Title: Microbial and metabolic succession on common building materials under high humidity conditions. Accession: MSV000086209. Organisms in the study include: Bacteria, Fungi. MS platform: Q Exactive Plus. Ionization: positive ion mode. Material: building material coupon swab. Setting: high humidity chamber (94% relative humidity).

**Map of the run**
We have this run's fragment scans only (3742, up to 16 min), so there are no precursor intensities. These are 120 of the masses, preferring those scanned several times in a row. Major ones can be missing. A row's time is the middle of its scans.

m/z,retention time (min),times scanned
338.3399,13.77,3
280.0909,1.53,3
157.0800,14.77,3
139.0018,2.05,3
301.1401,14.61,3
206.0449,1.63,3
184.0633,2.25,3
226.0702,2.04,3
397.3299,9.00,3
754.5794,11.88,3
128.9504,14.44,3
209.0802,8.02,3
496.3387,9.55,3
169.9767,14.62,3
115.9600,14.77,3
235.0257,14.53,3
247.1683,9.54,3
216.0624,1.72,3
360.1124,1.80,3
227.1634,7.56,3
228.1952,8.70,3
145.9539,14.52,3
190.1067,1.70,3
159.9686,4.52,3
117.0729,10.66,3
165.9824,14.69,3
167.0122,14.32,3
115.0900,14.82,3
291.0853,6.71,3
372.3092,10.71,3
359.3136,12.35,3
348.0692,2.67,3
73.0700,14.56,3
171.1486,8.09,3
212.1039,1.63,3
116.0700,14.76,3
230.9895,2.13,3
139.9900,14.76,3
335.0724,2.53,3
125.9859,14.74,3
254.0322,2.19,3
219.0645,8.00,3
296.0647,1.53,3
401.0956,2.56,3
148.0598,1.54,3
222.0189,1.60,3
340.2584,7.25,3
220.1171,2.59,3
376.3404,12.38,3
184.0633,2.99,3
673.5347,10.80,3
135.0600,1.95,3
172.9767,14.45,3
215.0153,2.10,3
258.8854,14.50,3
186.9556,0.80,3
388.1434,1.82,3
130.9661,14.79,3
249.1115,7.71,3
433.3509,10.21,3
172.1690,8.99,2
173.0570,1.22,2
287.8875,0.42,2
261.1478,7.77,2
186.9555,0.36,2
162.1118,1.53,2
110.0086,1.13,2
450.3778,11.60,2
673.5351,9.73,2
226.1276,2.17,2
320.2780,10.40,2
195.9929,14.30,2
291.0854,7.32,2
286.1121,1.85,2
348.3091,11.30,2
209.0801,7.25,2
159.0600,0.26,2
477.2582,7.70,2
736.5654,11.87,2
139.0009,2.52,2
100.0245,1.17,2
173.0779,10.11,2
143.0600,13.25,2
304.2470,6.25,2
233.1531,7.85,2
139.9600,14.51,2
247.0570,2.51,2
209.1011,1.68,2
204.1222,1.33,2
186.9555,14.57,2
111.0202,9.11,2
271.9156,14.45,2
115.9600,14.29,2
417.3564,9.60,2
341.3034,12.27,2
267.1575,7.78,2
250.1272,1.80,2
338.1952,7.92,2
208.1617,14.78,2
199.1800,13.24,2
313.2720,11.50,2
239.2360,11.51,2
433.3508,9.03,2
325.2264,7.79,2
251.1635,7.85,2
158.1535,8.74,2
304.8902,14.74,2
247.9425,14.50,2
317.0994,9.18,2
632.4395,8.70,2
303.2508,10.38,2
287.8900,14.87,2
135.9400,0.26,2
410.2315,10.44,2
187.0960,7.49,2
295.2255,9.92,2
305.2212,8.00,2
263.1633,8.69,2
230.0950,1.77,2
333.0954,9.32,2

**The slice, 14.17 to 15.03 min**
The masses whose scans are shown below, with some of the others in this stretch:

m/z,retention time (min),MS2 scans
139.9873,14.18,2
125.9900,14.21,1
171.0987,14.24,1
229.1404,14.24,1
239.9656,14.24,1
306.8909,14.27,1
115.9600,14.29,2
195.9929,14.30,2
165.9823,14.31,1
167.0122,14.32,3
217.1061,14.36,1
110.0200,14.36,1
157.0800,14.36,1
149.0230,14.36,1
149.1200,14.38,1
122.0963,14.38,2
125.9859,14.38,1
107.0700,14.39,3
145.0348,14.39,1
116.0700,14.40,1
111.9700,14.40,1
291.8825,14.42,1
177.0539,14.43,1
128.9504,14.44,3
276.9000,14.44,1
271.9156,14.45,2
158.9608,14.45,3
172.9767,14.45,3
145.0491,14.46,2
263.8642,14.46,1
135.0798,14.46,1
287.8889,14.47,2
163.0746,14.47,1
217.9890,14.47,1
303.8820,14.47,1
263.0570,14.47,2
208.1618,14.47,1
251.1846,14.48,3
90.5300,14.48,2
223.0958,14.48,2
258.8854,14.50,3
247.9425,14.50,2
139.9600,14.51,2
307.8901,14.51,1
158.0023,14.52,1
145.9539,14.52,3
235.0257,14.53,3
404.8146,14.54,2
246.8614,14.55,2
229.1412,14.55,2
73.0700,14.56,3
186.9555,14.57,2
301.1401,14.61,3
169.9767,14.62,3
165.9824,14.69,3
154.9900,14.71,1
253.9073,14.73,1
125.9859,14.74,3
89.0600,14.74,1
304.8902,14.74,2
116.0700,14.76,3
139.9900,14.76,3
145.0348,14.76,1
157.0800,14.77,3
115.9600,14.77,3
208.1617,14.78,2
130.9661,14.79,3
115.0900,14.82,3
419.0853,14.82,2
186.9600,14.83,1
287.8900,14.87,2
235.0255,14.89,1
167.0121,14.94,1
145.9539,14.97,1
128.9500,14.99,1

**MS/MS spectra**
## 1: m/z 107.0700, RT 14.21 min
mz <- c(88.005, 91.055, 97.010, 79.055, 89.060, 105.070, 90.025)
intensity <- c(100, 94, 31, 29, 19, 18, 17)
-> C4H11O3+; most likely C4H10O3 as [M+H]+. No structure assigned. Some main peaks are unassigned, so the spectrum may be mixed.

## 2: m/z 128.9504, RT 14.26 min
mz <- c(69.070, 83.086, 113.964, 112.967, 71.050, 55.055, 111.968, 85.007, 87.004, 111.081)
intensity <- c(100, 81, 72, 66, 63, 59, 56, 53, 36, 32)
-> Best ion formula, uncertain: C2H3Cl2O2+. The call may need more than this one scan. Some main peaks are unassigned, so the spectrum may be mixed.

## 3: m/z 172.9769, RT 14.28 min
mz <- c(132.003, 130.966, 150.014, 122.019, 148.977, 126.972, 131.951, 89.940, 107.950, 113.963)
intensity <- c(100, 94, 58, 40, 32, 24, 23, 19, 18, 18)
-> Reads as inorganic or metal-containing ion. Estimated probability 0.80.

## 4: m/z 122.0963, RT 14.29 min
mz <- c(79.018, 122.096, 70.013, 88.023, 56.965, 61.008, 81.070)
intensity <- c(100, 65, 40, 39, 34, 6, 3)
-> Best ion formula, uncertain: C8H12N+. The call may need more than this one scan. Some main peaks are unassigned, so the spectrum may be mixed.

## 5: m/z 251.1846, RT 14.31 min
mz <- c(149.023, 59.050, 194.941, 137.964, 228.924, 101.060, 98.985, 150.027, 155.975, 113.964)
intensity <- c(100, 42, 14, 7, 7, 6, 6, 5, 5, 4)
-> Best ion formula, uncertain: C12H27O5+. The call may need more than this one scan. Some main peaks are unassigned, so the spectrum may be mixed.

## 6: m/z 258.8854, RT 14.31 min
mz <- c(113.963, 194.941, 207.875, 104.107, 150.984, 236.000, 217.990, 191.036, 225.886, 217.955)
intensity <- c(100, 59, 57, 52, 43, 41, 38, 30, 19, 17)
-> Reads as inorganic or metal-containing ion. Estimated probability 0.80.

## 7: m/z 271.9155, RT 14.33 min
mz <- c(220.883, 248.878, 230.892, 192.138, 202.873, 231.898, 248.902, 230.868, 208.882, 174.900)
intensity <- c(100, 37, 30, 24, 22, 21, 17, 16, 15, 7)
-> Reads as inorganic or metal-containing ion. Estimated probability 0.80.

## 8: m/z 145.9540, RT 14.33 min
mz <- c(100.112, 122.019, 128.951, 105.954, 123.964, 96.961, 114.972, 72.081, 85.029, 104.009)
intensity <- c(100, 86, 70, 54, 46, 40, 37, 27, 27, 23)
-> Likely chromium adduct ion: CrCH4NO4+. Estimated probability 0.53.

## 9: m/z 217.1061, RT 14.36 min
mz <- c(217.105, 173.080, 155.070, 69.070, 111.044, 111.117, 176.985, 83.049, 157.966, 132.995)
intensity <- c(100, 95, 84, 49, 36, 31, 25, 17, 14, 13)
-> C10H17O5+; most likely C10H16O5 as [M+H]+. No structure assigned. Estimated probability 0.85.
Peak assignments: 69.070 C5H9+; 83.049 C5H7O+; 111.044 C6H7O2+; 111.117 C8H15+; 155.070 C8H11O3+; 173.080 C8H13O4+; 217.105 C10H17O5+ precursor

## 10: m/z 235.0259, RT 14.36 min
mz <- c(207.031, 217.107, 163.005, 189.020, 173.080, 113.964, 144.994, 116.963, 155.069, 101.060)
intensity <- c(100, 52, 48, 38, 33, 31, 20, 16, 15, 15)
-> Likely iron adduct ion: FeC7H15O5+. Estimated probability 0.90.

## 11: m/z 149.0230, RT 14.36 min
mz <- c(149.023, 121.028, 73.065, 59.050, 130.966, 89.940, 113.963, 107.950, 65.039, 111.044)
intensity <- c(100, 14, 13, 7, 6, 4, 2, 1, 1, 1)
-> Ion formula C8H5O3+; adduct and structure open. A better scan would help confirm this.

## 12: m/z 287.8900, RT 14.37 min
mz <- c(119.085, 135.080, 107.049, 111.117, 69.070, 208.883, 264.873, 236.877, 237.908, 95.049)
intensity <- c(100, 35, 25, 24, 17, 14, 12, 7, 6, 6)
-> Low-mass fragments fit 69.070 C5H9+. Formula: undetermined. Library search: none.

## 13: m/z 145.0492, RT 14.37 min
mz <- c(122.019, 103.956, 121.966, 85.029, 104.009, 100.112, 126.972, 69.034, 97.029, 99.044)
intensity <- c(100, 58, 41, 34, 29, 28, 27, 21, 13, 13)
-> Ion formula C6H9O4+; adduct and structure open. Some main peaks are unassigned, so the spectrum may be mixed.

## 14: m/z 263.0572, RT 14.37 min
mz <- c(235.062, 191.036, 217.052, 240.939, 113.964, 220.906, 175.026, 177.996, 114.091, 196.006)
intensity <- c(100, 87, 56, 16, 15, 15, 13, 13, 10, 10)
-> Likely iron adduct ion: FeC9H19O5+. Estimated probability 0.51.

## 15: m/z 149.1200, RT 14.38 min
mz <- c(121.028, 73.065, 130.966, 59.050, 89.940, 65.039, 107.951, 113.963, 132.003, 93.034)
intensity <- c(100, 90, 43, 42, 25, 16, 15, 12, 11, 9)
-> Formula: undetermined. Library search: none.

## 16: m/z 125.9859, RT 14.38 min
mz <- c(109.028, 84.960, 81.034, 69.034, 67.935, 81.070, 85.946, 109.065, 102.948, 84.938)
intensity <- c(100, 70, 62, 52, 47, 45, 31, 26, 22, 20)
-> Likely calcium adduct ion: CaC3H4NO2+. A better scan would help confirm this. Estimated probability 0.77.

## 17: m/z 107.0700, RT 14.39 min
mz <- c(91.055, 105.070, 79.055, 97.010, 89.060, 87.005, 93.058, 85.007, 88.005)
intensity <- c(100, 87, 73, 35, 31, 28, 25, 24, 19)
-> Best ion formula, uncertain: C4H11O3+. Some main peaks are unassigned, so the spectrum may be mixed.

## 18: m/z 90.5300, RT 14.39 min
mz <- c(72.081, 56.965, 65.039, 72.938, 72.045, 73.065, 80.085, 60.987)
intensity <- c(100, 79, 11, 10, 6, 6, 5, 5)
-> Formula: undetermined. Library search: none.

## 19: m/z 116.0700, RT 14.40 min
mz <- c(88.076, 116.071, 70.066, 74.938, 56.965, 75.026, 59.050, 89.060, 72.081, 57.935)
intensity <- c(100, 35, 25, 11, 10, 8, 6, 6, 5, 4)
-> C5H10NO2+; most likely C5H9NO2 as [M+H]+. No structure assigned. Estimated probability 0.87.
Peak assignments: 59.050 C3H7O+; 70.066 C4H8N+; 72.081 C4H10N+; 88.076 C4H10NO+; 89.060 C4H9O2+; 116.071 C5H10NO2+ precursor

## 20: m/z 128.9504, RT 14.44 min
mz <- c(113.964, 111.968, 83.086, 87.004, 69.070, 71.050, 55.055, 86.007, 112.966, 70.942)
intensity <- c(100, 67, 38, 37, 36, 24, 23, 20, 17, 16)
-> Best ion formula, uncertain: C2H3Cl2O2+. The call may need more than this one scan. Some main peaks are unassigned, so the spectrum may be mixed.

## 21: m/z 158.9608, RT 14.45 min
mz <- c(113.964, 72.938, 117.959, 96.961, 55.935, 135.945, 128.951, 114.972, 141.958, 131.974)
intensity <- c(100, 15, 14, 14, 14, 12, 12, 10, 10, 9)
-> Reads as inorganic or metal-containing ion. Estimated probability 0.80.

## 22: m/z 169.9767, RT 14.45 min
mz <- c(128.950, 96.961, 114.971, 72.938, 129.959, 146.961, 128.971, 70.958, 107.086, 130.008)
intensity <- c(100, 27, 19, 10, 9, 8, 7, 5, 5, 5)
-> Likely iron adduct ion: FeC4H6N2O2+. Estimated probability 0.97.

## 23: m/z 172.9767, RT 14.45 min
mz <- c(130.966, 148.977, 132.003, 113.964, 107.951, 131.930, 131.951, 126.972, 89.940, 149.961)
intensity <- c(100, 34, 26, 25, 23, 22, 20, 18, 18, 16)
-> Reads as inorganic or metal-containing ion. Estimated probability 0.80.

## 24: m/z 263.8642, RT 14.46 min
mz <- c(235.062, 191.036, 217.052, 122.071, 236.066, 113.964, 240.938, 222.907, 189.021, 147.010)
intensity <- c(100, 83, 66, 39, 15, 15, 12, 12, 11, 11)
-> Formula: undetermined. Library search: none.

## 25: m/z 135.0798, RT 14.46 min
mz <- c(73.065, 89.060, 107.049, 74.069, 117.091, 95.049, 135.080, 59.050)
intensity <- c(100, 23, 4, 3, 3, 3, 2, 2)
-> Ion formula C9H11O+; adduct and structure open.

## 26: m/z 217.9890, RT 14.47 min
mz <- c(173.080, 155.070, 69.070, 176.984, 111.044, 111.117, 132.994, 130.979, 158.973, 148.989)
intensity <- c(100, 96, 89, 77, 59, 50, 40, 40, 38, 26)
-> Formula: undetermined. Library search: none.

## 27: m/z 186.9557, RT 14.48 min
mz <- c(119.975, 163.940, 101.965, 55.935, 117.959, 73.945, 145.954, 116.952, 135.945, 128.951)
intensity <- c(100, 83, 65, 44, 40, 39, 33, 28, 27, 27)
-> Reads as inorganic or metal-containing ion. Estimated probability 0.80.

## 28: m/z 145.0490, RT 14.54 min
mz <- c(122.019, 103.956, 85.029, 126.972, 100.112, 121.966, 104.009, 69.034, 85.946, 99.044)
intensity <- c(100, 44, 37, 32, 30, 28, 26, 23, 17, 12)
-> Ion formula C6H9O4+; adduct and structure open. Some main peaks are unassigned, so the spectrum may be mixed.

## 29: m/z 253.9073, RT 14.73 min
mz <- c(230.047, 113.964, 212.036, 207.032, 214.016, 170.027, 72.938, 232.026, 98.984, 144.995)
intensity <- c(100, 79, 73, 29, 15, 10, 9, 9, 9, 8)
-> Formula: undetermined. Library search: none.

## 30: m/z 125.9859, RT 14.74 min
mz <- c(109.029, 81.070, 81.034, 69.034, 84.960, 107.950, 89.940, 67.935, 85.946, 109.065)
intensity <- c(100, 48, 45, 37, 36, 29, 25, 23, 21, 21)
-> Likely calcium adduct ion: CaC3H4NO2+. A better scan would help confirm this. Estimated probability 0.77.

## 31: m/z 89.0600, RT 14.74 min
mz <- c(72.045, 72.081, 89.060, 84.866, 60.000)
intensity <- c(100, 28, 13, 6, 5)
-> Ion formula C4H9O2+; adduct and structure open. A better scan would help confirm this. Some main peaks are unassigned, so the spectrum may be mixed.

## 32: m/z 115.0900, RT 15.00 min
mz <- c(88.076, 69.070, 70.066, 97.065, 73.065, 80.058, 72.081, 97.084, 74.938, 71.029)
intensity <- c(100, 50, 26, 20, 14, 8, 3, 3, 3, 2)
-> Formula: undetermined. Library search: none.

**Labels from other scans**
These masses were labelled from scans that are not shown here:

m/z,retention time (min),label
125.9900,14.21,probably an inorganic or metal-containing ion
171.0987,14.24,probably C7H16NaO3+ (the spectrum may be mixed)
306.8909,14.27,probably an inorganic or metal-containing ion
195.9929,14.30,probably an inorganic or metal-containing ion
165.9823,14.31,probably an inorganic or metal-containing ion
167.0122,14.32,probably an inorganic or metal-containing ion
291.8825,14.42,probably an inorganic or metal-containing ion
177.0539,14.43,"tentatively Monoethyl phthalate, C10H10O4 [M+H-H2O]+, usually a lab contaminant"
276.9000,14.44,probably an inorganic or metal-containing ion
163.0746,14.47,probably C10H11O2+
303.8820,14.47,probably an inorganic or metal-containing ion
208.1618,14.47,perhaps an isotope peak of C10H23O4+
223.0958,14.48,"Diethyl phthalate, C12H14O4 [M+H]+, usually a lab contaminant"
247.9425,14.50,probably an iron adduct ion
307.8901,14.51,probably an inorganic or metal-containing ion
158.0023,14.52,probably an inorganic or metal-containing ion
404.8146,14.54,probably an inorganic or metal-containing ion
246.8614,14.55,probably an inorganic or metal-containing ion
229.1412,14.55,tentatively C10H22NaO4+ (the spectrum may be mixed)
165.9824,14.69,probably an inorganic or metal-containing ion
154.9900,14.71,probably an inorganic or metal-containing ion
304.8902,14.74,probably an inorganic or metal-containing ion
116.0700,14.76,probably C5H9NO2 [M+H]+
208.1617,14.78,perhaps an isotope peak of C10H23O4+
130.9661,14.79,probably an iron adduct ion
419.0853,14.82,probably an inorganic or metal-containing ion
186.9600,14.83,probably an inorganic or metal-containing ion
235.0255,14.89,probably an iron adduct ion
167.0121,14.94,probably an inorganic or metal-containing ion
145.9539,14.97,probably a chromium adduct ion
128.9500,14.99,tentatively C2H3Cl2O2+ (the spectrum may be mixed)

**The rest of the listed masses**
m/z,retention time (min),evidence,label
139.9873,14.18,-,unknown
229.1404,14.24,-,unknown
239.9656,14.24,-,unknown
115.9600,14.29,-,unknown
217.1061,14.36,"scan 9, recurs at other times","probably C10H16O5 [M+H]+ (perhaps background, or a peak's tail)"
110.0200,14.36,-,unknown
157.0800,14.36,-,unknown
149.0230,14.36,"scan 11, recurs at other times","probably C8H5O3+ (perhaps background, or a peak's tail)"
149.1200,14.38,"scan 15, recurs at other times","unknown (perhaps background, or a peak's tail)"
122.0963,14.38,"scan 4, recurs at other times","tentatively C8H12N+ (the spectrum may be mixed) (perhaps background, or a peak's tail)"
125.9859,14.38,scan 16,probably a calcium adduct ion
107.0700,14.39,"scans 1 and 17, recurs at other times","probably C4H10O3 [M+H]+ (the spectrum may be mixed) (perhaps background, or a peak's tail)"
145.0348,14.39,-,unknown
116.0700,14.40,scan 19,probably C5H9NO2 [M+H]+
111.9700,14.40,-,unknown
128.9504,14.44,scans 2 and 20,tentatively C2H3Cl2O2+ (the spectrum may be mixed)
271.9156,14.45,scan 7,probably an inorganic or metal-containing ion
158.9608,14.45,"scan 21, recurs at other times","probably an inorganic or metal-containing ion (perhaps background, or a peak's tail)"
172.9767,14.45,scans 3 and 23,probably an inorganic or metal-containing ion
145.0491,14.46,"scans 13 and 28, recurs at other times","probably C6H9O4+ (the spectrum may be mixed) (perhaps background, or a peak's tail)"
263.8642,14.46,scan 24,unknown
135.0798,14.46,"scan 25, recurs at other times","probably C9H11O+ (perhaps background, or a peak's tail)"
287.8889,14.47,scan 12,unknown
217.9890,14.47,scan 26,unknown
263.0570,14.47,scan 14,probably an iron adduct ion
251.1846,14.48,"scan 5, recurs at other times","tentatively C12H27O5+ (the spectrum may be mixed) (perhaps background, or a peak's tail)"
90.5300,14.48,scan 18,unknown
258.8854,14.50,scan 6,probably an inorganic or metal-containing ion
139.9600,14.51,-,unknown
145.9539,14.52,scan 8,probably a chromium adduct ion
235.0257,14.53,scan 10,probably an iron adduct ion
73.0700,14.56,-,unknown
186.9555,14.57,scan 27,probably an inorganic or metal-containing ion
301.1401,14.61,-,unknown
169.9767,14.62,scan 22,probably an iron adduct ion
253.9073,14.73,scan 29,unknown
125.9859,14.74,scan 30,probably a calcium adduct ion
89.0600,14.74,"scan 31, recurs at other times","probably C4H9O2+ (the spectrum may be mixed) (perhaps background, or a peak's tail)"
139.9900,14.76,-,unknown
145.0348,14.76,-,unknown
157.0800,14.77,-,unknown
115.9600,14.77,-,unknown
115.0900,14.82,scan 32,unknown
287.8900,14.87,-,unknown